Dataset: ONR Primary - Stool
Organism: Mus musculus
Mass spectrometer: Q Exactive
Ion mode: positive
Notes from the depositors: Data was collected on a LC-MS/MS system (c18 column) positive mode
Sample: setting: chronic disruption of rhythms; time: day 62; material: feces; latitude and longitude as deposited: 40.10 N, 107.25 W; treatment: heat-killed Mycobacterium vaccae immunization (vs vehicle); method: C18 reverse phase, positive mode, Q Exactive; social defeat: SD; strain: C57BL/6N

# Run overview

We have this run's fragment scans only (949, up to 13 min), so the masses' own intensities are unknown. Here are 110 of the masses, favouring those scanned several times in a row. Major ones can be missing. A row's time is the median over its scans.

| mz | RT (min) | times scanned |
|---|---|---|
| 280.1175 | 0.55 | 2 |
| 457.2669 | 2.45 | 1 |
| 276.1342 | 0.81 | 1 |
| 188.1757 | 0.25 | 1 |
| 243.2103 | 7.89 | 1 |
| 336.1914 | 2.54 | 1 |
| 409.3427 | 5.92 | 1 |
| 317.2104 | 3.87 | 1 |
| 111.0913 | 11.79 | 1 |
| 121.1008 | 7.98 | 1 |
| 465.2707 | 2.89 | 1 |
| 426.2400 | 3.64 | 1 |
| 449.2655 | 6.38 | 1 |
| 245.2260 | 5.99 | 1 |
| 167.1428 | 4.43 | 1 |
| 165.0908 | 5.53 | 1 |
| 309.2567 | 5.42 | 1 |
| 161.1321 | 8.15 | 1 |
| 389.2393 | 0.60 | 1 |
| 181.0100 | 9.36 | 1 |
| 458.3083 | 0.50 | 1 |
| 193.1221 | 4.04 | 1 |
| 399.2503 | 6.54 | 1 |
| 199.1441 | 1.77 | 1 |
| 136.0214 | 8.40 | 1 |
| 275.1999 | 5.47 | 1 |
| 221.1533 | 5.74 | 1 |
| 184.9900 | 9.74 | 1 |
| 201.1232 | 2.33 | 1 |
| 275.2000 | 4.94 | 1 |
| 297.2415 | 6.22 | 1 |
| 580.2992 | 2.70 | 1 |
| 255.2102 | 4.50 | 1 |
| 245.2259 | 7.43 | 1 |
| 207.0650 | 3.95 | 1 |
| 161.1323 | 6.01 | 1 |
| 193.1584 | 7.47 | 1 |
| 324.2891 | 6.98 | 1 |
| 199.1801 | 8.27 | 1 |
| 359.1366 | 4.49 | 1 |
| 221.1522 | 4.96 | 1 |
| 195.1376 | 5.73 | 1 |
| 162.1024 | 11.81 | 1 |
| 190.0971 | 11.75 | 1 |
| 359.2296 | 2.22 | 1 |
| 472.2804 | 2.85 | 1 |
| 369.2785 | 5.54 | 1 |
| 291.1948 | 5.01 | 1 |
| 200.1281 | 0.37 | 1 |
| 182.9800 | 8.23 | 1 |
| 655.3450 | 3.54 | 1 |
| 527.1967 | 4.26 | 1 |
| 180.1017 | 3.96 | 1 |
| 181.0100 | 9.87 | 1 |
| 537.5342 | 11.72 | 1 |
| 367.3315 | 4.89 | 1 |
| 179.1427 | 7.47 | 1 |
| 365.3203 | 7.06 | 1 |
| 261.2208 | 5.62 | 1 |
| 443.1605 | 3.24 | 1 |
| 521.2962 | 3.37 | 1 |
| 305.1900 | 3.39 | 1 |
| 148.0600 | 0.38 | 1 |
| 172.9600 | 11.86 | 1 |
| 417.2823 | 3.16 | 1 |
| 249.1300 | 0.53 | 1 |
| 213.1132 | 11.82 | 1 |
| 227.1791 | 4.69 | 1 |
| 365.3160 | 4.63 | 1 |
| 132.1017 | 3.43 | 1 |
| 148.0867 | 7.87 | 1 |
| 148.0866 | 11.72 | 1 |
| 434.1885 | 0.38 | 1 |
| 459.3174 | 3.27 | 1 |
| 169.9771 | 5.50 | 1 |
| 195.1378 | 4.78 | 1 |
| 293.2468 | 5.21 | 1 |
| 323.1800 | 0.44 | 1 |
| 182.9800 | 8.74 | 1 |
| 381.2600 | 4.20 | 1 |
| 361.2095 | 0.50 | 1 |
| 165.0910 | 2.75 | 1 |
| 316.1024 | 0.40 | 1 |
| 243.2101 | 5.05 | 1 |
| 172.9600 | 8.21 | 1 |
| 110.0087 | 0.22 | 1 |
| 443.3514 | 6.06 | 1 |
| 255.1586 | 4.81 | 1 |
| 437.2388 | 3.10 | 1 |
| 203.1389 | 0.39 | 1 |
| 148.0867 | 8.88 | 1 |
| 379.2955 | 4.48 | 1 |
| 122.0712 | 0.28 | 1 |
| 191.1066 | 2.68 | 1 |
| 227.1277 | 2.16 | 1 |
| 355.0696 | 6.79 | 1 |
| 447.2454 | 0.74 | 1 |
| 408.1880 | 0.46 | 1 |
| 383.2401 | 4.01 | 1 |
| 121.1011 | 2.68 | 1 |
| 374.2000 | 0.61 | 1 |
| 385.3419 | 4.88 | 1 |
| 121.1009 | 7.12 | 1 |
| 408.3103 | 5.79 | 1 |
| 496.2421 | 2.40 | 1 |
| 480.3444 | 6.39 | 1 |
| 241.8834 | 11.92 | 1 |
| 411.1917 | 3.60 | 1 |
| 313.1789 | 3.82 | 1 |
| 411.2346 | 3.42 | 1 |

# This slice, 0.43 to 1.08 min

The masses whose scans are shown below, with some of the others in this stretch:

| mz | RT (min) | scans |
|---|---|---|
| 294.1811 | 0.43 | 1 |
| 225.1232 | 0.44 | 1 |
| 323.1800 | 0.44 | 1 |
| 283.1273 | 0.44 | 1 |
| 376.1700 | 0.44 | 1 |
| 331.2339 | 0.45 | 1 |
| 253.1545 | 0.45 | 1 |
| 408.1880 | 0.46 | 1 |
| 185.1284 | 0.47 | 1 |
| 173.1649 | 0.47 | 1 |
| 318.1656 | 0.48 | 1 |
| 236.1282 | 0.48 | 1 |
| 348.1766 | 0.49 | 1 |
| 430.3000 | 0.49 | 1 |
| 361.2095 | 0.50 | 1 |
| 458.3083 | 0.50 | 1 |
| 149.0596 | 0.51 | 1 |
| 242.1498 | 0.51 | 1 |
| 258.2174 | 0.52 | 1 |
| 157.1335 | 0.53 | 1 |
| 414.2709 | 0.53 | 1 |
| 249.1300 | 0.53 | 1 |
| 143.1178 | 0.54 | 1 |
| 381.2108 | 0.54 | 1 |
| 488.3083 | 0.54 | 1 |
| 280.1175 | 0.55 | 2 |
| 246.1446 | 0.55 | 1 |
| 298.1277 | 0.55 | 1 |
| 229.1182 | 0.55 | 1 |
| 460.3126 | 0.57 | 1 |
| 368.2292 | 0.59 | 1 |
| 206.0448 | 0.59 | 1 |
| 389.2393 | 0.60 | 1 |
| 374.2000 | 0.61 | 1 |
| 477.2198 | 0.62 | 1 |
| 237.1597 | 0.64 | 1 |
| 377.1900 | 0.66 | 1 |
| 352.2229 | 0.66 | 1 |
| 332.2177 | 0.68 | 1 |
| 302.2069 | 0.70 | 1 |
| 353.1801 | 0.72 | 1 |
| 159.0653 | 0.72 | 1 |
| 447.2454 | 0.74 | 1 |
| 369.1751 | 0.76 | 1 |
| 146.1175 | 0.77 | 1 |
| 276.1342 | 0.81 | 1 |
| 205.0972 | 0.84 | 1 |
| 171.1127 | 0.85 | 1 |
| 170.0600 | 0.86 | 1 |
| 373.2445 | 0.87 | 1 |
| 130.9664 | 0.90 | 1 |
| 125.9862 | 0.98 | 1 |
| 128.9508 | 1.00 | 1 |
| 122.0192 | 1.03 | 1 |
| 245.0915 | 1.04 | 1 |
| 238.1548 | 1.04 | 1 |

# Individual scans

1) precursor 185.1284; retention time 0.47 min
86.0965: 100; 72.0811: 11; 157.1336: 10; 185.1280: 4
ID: Composition C9H17N2O2+; not identified further. Class: Carboxylic acids and derivatives.
Peaks: m/z 72.0811 C4H10N+ | m/z 86.0965 C5H12N+ | m/z 157.1336 C8H17N2O+ | m/z 185.1280 precursor

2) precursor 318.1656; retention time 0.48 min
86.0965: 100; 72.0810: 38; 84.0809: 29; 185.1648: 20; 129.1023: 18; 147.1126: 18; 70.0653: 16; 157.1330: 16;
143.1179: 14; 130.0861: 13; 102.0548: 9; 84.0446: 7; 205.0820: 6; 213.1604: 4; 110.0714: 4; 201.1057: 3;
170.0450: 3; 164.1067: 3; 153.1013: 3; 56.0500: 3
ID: Ion C13H24N3O6+, likely [M+H]+ of C13H23N3O6; structure open. Class: Polypeptides.
Peaks: m/z 70.0653 C4H8N+ | m/z 72.0810 C4H10N+ | m/z 84.0446 C4H6NO+ | m/z 84.0809 C5H10N+ | m/z 86.0965 C5H12N+ | m/z 102.0548 C4H8NO2+ | m/z 129.1023 C6H13N2O+ | m/z 130.0861 C6H12NO2+ | m/z 143.1179 C7H15N2O+ | m/z 147.1126 C6H15N2O2+ | m/z 157.1330 C8H17N2O+ | m/z 185.1648 C10H21N2O+ | m/z 205.0820 C7H13N2O5+

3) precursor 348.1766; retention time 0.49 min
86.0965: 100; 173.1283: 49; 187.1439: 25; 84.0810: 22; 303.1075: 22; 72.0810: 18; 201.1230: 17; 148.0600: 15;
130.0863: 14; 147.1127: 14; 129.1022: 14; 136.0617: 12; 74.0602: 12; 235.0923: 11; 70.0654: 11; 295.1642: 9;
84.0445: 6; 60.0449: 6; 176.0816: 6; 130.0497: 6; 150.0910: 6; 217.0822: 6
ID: Ion C14H26N3O7+, likely [M+H]+ of C14H25N3O7; structure open. Class: Polypeptides.
Peaks: m/z 60.0449 C2H6NO+ | m/z 70.0654 C4H8N+ | m/z 72.0810 C4H10N+ | m/z 74.0602 C3H8NO+ | m/z 84.0445 C4H6NO+ | m/z 84.0810 C5H10N+ | m/z 86.0965 C5H12N+ | m/z 129.1022 C6H13N2O+ | m/z 130.0497 C5H8NO3+ | m/z 130.0863 C6H12NO2+ | m/z 147.1127 C6H15N2O2+ | m/z 148.0600 C5H10NO4+ | m/z 150.0910 C9H12NO+ | m/z 173.1283 C8H17N2O2+ | m/z 176.0816 C9H10N3O+ | m/z 187.1439 C9H19N2O2+ | m/z 201.1230 C9H17N2O3+ | m/z 217.0822 C8H13N2O5+ | m/z 235.0923 C8H15N2O6+
Possible structures for C14H25N3O7 [M+H]+ (probability): Leu-Ser-Glu, CC(C)CC(N)C(=O)NC(CO)C(=O)NC(CCC(=O)O)C(=O)O (0.14) | other (0.86)

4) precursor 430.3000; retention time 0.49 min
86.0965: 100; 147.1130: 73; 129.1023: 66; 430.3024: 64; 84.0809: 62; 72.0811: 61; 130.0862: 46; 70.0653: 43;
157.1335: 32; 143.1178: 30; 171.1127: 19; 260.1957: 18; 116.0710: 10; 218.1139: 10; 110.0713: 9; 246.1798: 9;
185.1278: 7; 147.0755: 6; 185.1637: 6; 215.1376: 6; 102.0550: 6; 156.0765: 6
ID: [M+H]+ of C20H39N5O5; a weak lead is CCC(C)C(N)C(=O)NC(C(=O)NC(C)C(=O)NC(CCCCN)C(=O)O)C(C)C or something close to it.
Peaks: m/z 70.0653 C4H8N+ | m/z 72.0811 C4H10N+ | m/z 84.0809 C5H10N+ | m/z 86.0965 C5H12N+ | m/z 102.0550 C4H8NO2+ | m/z 110.0713 C5H8N3+ | m/z 116.0710 C5H10NO2+ | m/z 129.1023 C6H13N2O+ | m/z 130.0862 C6H12NO2+ | m/z 143.1178 C7H15N2O+ | m/z 147.1130 C6H15N2O2+ | m/z 156.0765 C6H10N3O2+ | m/z 157.1335 C8H17N2O+ | m/z 171.1127 C8H15N2O2+ | m/z 185.1278 C9H17N2O2+ | m/z 218.1139 C8H16N3O4+ | m/z 260.1957 C12H26N3O3+ | m/z 430.3024 precursor

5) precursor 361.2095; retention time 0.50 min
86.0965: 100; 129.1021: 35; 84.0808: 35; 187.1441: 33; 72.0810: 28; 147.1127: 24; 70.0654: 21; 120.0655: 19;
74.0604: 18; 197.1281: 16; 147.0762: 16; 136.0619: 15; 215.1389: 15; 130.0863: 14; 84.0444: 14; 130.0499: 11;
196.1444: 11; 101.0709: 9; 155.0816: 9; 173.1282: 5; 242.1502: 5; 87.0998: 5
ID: [M+H]+ of C15H28N4O6; a weak lead is Leu-Gln-Thr, CC(C)CC(N)C(=O)NC(CCC(N)=O)C(=O)NC(C(=O)O)C(C)O or something close to it.
Peaks: m/z 70.0654 C4H8N+ | m/z 72.0810 C4H10N+ | m/z 74.0604 C3H8NO+ | m/z 84.0444 C4H6NO+ | m/z 84.0808 C5H10N+ | m/z 86.0965 C5H12N+ | m/z 101.0709 C4H9N2O+ | m/z 120.0655 C4H10NO3+ | m/z 129.1021 C6H13N2O+ | m/z 130.0499 C5H8NO3+ | m/z 130.0863 C6H12NO2+ | m/z 147.0762 C5H11N2O3+ | m/z 147.1127 C6H15N2O2+ | m/z 155.0816 C7H11N2O2+ | m/z 173.1282 C8H17N2O2+ | m/z 187.1441 C9H19N2O2+ | m/z 196.1444 C10H18N3O+ | m/z 197.1281 C10H17N2O2+ | m/z 215.1389 C10H19N2O3+ | m/z 242.1502 C11H20N3O3+
Possible structures for C15H28N4O6 [M+H]+ (probability): Leu-Gln-Thr, CC(C)CC(N)C(=O)NC(CCC(N)=O)C(=O)NC(C(=O)O)C(C)O (0.33) | Leu-Thr-Gln, CC(C)CC(N)C(=O)NC(C(=O)NC(CCC(N)=O)C(=O)O)C(C)O (0.05) | Ile-Gln-Thr, CCC(C)C(N)C(=O)NC(CCC(N)=O)C(=O)NC(C(=O)O)C(C)O (0.05) | other (0.57)

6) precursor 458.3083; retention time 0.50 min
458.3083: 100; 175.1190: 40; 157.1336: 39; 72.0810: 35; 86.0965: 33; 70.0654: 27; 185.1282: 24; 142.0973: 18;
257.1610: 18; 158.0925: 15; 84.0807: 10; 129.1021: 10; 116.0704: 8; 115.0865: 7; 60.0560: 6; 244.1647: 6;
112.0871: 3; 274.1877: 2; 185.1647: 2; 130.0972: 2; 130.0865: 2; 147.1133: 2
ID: Ion C20H40N7O5+, likely [M+H]+ of C20H39N7O5; structure open. Class: Polypeptides.
Peaks: m/z 70.0654 C4H8N+ | m/z 72.0810 C4H10N+ | m/z 84.0807 C5H10N+ | m/z 86.0965 C5H12N+ | m/z 112.0871 C5H10N3+ | m/z 115.0865 C5H11N2O+ | m/z 116.0704 C5H10NO2+ | m/z 129.1021 C6H13N2O+ | m/z 130.0865 C6H12NO2+ | m/z 130.0972 C5H12N3O+ | m/z 142.0973 C6H12N3O+ | m/z 147.1133 C6H15N2O2+ | m/z 157.1336 C8H17N2O+ | m/z 158.0925 C6H12N3O2+ | m/z 175.1190 C6H15N4O2+ | m/z 185.1282 C9H17N2O2+ | m/z 185.1647 C10H21N2O+ | m/z 244.1647 C11H22N3O3+ | m/z 257.1610 C11H21N4O3+ | m/z 274.1877 C11H24N5O3+ | m/z 458.3083 precursor

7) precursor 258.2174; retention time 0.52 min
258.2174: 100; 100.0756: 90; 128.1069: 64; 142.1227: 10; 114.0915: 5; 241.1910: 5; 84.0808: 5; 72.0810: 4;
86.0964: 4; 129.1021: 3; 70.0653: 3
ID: Ion C13H28N3O2+, likely [M+H]+ of C13H27N3O2; structure open.
Peaks: m/z 72.0810 C4H10N+ | m/z 84.0808 C5H10N+ | m/z 86.0964 C5H12N+ | m/z 100.0756 C5H10NO+ | m/z 114.0915 C6H12NO+ | m/z 128.1069 C7H14NO+ | m/z 142.1227 C8H16NO+ | m/z 241.1910 C13H25N2O2+ | m/z 258.2174 precursor
Possible structures for C13H27N3O2 [M+H]+ (probability): CCCC(=O)NCCCCNCCCNC(C)=O (in silico) (0.12) | CCCC(=O)NCCCNCCCCNC(C)=O (in silico) (0.07) | other (0.81)

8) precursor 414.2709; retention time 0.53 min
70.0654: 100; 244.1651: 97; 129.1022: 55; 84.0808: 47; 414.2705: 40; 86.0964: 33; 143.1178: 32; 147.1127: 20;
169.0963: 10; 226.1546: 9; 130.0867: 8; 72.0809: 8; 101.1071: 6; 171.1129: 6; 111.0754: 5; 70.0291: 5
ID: Ion C19H36N5O5+, likely [M+H]+ of C19H35N5O5; structure open. Class: Polypeptides.
Peaks: m/z 70.0291 C3H4NO+ | m/z 70.0654 C4H8N+ | m/z 72.0809 C4H10N+ | m/z 84.0808 C5H10N+ | m/z 86.0964 C5H12N+ | m/z 101.1071 C5H13N2+ | m/z 129.1022 C6H13N2O+ | m/z 130.0867 C6H12NO2+ | m/z 143.1178 C7H15N2O+ | m/z 147.1127 C6H15N2O2+ | m/z 171.1129 C8H15N2O2+ | m/z 226.1546 C11H20N3O2+ | m/z 244.1651 C11H22N3O3+ | m/z 414.2705 precursor

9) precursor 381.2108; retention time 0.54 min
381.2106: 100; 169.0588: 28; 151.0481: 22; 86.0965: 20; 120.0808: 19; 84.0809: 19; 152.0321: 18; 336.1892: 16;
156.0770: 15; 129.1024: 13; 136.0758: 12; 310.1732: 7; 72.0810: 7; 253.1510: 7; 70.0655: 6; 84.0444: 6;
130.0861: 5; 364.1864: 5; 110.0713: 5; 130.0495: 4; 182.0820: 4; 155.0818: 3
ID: Ion C16H30N4NaO5+, likely [M+Na]+ of C16H30N4O5; structure open. This ion alone may not settle the call.
Peaks: m/z 70.0655 C4H8N+ | m/z 72.0810 C4H10N+ | m/z 84.0444 C4H6NO+ | m/z 84.0809 C5H10N+ | m/z 86.0965 C5H12N+ | m/z 110.0713 C5H8N3+ | m/z 120.0808 C8H10N+ | m/z 129.1024 C6H13N2O+ | m/z 130.0495 C5H8NO3+ | m/z 130.0861 C6H12NO2+ | m/z 136.0758 C8H10NO+ | m/z 151.0481 C5H8N2NaO2+ | m/z 152.0321 C5H7NNaO3+ | m/z 155.0818 C7H11N2O2+ | m/z 156.0770 C6H10N3O2+ | m/z 169.0588 C5H10N2NaO3+ | m/z 182.0820 C9H12NO3+ | m/z 253.1510 C8H21N4O5+ | m/z 310.1732 C13H25N3NaO4+ | m/z 336.1892 C15H27N3NaO4+ | m/z 381.2106 precursor

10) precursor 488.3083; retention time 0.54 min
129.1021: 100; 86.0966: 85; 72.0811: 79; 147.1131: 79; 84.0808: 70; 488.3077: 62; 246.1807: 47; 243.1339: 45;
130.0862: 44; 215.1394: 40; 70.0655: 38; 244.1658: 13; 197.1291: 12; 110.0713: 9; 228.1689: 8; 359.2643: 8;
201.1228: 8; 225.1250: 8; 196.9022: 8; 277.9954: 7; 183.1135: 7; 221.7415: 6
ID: Ion C22H42N5O7+, likely [M+H]+ of C22H41N5O7; structure open. Class: Polypeptides.
Peaks: m/z 70.0655 C4H8N+ | m/z 72.0811 C4H10N+ | m/z 84.0808 C5H10N+ | m/z 86.0966 C5H12N+ | m/z 110.0713 C5H8N3+ | m/z 129.1021 C6H13N2O+ | m/z 130.0862 C6H12NO2+ | m/z 147.1131 C6H15N2O2+ | m/z 183.1135 C9H15N2O2+ | m/z 197.1291 C10H17N2O2+ | m/z 201.1228 C9H17N2O3+ | m/z 215.1394 C10H19N2O3+ | m/z 243.1339 C11H19N2O4+ | m/z 244.1658 C11H22N3O3+ | m/z 246.1807 C11H24N3O3+ | m/z 359.2643 C17H35N4O4+ | m/z 488.3077 precursor
Possible structures for C22H41N5O7 [M+H]+ (probability): CC(C)CC(NC(=O)C(N)CCC(=O)O)C(=O)NC(C(=O)NC(CCCCN)C(=O)O)C(C)C (in silico) (0.05) | CCC(C)C(NC(=O)C(N)CCC(=O)O)C(=O)NC(C(=O)NC(CCCCN)C(=O)O)C(C)C (in silico) (0.03) | CC(C)CC(N)C(=O)NC(CCC(=O)O)C(=O)NC(C(=O)NC(CCCCN)C(=O)O)C(C)C (in silico) (0.03) | other (0.89)

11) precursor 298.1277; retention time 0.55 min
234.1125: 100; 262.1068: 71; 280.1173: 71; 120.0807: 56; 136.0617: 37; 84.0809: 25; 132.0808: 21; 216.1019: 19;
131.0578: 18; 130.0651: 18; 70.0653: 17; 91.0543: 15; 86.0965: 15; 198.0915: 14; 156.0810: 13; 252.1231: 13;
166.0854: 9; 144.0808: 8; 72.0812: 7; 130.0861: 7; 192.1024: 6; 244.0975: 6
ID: Ion C14H20NO6+, likely [M+H]+ of C14H19NO6; structure open. Class: Carboxylic acids and derivatives.
Peaks: m/z 70.0653 C4H8N+ | m/z 72.0812 C4H10N+ | m/z 84.0809 C5H10N+ | m/z 86.0965 C5H12N+ | m/z 91.0543 C7H7+ | m/z 120.0807 C8H10N+ | m/z 130.0651 C9H8N+ | m/z 130.0861 C6H12NO2+ | m/z 132.0808 C9H10N+ | m/z 144.0808 C10H10N+ | m/z 156.0810 C11H10N+ | m/z 166.0854 C9H12NO2+ | m/z 192.1024 C11H14NO2+ | m/z 198.0915 C13H12NO+ | m/z 216.1019 C13H14NO2+ | m/z 234.1125 C13H16NO3+ | m/z 244.0975 C14H14NO3+ | m/z 252.1231 C13H18NO4+ | m/z 262.1068 C14H16NO4+ | m/z 280.1173 C14H18NO5+
Possible structures for C14H19NO6 [M+H]+ (probability): O=C(O)C(Cc1ccccc1)NCC1(O)OCC(O)C1O (0.24) | O=C(O)C(Cc1ccccc1)NCC(=O)C(O)C(O)CO (0.19) | other (0.57)

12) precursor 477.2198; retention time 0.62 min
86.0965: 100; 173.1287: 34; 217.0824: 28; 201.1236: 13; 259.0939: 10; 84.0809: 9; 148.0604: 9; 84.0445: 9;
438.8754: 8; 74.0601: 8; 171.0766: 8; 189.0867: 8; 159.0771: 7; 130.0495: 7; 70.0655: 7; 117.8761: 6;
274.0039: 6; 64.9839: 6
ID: Low-mass fragments fit 173.1287 C8H17N2O2+, 171.0766 C7H11N2O3+, 130.0495 C5H8NO3+, 86.0965 C5H12N+, 84.0809 C5H10N+, 84.0445 C4H6NO+, 74.0601 C3H8NO+, 70.0655 C4H8N+. Possible markers: 86.0965 (leucine or isoleucine immonium). Ranked ion formulas (unconfirmed): C22H34N2NaO8+, score 0.10. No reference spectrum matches.

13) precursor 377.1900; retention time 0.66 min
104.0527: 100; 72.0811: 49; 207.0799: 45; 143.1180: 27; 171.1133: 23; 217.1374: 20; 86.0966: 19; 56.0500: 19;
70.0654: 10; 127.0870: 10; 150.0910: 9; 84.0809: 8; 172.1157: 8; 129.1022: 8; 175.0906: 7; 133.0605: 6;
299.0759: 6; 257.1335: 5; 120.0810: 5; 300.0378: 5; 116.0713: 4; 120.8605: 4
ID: Low-mass fragments fit 171.1133 C8H15N2O2+, 143.1180 C7H15N2O+, 129.1022 C6H13N2O+, 127.0870 C6H11N2O+, 120.0810 C8H10N+, 86.0966 C5H12N+, 84.0809 C5H10N+, 72.0811 C4H10N+, 70.0654 C4H8N+, 56.0500 C3H6N+. Possible markers: 86.0966 (leucine or isoleucine immonium). Ranked ion formulas (unconfirmed): C20H29N2O3S+, score 0.08. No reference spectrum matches.

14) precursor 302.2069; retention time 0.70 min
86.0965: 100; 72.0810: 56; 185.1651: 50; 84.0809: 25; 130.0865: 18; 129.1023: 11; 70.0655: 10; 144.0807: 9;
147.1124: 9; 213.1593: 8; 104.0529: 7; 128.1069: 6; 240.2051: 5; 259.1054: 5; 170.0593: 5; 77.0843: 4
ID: [M+H]+ of C14H27N3O4; a weak lead is Ile-Val-Ala, CCC(C)C(N)C(=O)NC(C(=O)NC(C)C(=O)O)C(C)C or something close to it.
Peaks: m/z 70.0655 C4H8N+ | m/z 72.0810 C4H10N+ | m/z 84.0809 C5H10N+ | m/z 86.0965 C5H12N+ | m/z 128.1069 C7H14NO+ | m/z 129.1023 C6H13N2O+ | m/z 130.0865 C6H12NO2+ | m/z 144.0807 C10H10N+ | m/z 147.1124 C6H15N2O2+ | m/z 185.1651 C10H21N2O+ | m/z 213.1593 C11H21N2O2+
Possible structures for C14H27N3O4 [M+H]+ (probability): Ile-Val-Ala, CCC(C)C(N)C(=O)NC(C(=O)NC(C)C(=O)O)C(C)C (0.24) | Val-Ile-Ala, CCC(C)C(NC(=O)C(N)C(C)C)C(=O)NC(C)C(=O)O (0.04) | Leu-Val-Ala, CC(C)CC(N)C(=O)NC(C(=O)NC(C)C(=O)O)C(C)C (0.03) | other (0.69)

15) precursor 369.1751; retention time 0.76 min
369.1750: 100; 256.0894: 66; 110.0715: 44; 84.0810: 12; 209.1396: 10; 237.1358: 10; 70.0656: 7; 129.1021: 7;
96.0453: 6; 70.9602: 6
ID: Low-mass fragments fit 129.1021 C6H13N2O+, 110.0715 C5H8N3+, 84.0810 C5H10N+, 70.0656 C4H8N+. Possible markers: 110.0715 (histidine immonium), 84.0810 (lysine or pipecolate immonium). No formula scored well. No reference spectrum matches.

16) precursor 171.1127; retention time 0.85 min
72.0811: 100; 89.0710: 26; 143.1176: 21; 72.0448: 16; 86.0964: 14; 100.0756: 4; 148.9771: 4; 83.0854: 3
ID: Ion C8H15N2O2+, likely [M+H]+ of C8H14N2O2; structure open. Class: Carboxylic acids and derivatives.
Peaks: m/z 72.0448 C3H6NO+ | m/z 72.0811 C4H10N+ | m/z 86.0964 C5H12N+ | m/z 89.0710 C3H9N2O+ | m/z 143.1176 C7H15N2O+
Possible structures for C8H14N2O2 [M+H]+ (probability): 2-methyl-5-propan-2-yl-2,5-dihydropyrazine-3,6-diol, CC1N=C(O)C(C(C)C)N=C1O (0.19) | other (0.81)

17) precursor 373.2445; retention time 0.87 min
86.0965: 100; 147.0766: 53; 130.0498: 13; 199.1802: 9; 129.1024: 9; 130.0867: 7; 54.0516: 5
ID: [M+H]+ of C17H32N4O5; a weak lead is Ile-Ile-Gln, CCC(C)C(N)C(=O)NC(C(=O)NC(CCC(N)=O)C(=O)O)C(C)CC or something close to it.
Peaks: m/z 86.0965 C5H12N+ | m/z 129.1024 C6H13N2O+ | m/z 130.0498 C5H8NO3+ | m/z 130.0867 C6H12NO2+ | m/z 147.0766 C5H11N2O3+ | m/z 199.1802 C11H23N2O+
Possible structures for C17H32N4O5 [M+H]+ (probability): Ile-Ile-Gln, CCC(C)C(N)C(=O)NC(C(=O)NC(CCC(N)=O)C(=O)O)C(C)CC (0.11) | Ile-Leu-Gln, CCC(C)C(N)C(=O)NC(CC(C)C)C(=O)NC(CCC(N)=O)C(=O)O (0.04) | Leu-Leu-Gln, CC(C)CC(N)C(=O)NC(CC(C)C)C(=O)NC(CCC(N)=O)C(=O)O (0.03) | other (0.82)

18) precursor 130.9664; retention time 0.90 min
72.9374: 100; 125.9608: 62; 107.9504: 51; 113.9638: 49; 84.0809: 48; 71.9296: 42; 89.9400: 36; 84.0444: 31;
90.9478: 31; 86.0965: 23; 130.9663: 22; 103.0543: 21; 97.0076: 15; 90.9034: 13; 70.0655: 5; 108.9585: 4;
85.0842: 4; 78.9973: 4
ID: Reads as inorganic or metal-containing ion.

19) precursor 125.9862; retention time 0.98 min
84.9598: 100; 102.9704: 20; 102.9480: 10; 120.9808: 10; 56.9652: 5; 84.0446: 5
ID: Probably not a sample metabolite as such: calcium adduct ion, CaC3H4NO2+.

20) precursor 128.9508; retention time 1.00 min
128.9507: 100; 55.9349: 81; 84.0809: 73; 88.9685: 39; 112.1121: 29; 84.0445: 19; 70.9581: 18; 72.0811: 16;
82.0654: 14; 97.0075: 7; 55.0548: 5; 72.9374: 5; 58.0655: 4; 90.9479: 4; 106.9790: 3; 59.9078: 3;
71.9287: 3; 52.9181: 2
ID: Reads as inorganic or metal-containing ion.

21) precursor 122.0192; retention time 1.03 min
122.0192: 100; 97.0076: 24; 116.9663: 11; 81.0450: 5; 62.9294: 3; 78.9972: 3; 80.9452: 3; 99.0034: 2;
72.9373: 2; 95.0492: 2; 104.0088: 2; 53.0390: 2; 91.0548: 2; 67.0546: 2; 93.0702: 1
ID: No formula scored well. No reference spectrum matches.

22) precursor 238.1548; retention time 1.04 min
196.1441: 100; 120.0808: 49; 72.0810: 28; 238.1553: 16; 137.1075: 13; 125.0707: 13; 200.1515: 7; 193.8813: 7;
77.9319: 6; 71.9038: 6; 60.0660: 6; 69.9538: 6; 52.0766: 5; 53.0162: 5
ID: Best ion formula, uncertain: C12H20N3O2+.
Peaks: m/z 72.0810 C4H10N+ | m/z 120.0808 C8H10N+ | m/z 125.0707 C6H9N2O+ | m/z 137.1075 C8H13N2+ | m/z 196.1441 C10H18N3O+ | m/z 238.1553 precursor

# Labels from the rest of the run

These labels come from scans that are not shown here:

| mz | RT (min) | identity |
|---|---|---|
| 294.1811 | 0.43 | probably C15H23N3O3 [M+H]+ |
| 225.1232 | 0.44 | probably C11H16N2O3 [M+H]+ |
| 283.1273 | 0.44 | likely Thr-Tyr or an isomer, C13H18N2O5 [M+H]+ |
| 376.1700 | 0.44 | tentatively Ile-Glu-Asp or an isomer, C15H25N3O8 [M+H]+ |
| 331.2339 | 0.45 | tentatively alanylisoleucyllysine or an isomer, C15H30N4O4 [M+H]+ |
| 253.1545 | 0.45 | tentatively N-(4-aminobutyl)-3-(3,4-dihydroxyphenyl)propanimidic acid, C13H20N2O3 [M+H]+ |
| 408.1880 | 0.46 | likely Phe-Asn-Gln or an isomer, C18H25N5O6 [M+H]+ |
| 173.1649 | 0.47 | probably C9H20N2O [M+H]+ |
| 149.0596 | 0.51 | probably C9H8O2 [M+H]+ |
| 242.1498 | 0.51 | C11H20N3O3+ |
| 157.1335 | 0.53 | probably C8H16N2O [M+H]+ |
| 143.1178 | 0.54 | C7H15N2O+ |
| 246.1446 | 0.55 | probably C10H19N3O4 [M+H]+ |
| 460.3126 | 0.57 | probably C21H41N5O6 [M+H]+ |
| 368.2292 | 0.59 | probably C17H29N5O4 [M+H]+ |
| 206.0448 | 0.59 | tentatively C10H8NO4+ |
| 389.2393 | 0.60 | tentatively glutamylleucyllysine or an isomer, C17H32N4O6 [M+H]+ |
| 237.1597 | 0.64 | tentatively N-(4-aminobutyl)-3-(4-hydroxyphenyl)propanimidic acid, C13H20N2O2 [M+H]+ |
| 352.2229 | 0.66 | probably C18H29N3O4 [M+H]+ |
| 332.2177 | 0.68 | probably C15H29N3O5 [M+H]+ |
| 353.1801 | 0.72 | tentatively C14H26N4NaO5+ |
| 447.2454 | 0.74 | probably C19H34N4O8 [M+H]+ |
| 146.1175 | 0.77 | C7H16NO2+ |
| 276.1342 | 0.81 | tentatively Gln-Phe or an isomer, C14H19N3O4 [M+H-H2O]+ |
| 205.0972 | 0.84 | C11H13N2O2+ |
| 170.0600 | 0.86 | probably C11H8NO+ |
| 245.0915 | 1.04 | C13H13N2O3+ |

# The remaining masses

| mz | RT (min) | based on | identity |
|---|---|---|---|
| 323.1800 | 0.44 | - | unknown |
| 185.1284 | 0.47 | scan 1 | C9H17N2O2+ |
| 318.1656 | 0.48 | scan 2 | probably C13H23N3O6 [M+H]+ |
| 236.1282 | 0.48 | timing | probably [M+H-NH3]+ of the molecule that gives 253.1545 (C13H20N2O3) |
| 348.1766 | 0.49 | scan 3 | probably C14H25N3O7 [M+H]+ |
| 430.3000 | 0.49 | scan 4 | tentatively CCC(C)C(N)C(=O)NC(C(=O)NC(C)C(=O)NC(CCCCN)C(=O)O)C(C)C or an isomer, C20H39N5O5 [M+H]+ |
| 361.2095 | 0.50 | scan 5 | tentatively Leu-Gln-Thr or an isomer, C15H28N4O6 [M+H]+ |
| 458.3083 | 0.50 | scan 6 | probably C20H39N7O5 [M+H]+ |
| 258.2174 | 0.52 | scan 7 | probably C13H27N3O2 [M+H]+ |
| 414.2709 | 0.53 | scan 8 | probably C19H35N5O5 [M+H]+ |
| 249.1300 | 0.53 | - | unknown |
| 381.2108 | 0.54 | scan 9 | probably C16H30N4O5 [M+Na]+ |
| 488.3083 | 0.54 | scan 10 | probably C22H41N5O7 [M+H]+ |
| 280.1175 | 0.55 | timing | probably [M+H-H2O]+ of the molecule that gives 298.1277 (C14H19NO6) |
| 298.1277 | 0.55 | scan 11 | probably C14H19NO6 [M+H]+ |
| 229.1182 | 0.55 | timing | probably [M+H-NH3]+ of the molecule that gives 246.1446 (C10H19N3O4) |
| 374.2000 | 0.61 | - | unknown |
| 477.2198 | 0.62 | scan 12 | unknown |
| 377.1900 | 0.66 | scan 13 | unknown |
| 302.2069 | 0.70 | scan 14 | tentatively Ile-Val-Ala or an isomer, C14H27N3O4 [M+H]+ |
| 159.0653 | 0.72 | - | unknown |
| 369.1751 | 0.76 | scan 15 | unknown |
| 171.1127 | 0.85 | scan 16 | probably C8H14N2O2 [M+H]+ |
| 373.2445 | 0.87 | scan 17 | tentatively Ile-Ile-Gln or an isomer, C17H32N4O5 [M+H]+ |
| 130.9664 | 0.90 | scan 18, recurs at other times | probably an inorganic or metal-containing ion (perhaps background, or a peak's tail) |
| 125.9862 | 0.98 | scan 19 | probably a calcium adduct ion |
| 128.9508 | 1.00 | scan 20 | probably an inorganic or metal-containing ion |
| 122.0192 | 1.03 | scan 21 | unknown |
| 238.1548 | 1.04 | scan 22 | tentatively C12H20N3O2+ |

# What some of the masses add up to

- At 0.45 min, 2 masses probably come from one molecule, tentatively N-(4-aminobutyl)-3-(3,4-dihydroxyphenyl)propanimidic acid (C13H20N2O3): 253.1545 [M+H]+ and 236.1282 [M+H-NH3]+.
- At 0.55 min, 2 masses probably come from one molecule, C10H19N3O4: 246.1446 [M+H]+ and 229.1182 [M+H-NH3]+.
- At 0.55 min, 2 masses probably come from one molecule, C14H19NO6: 298.1277 [M+H]+ and 280.1175 [M+H-H2O]+.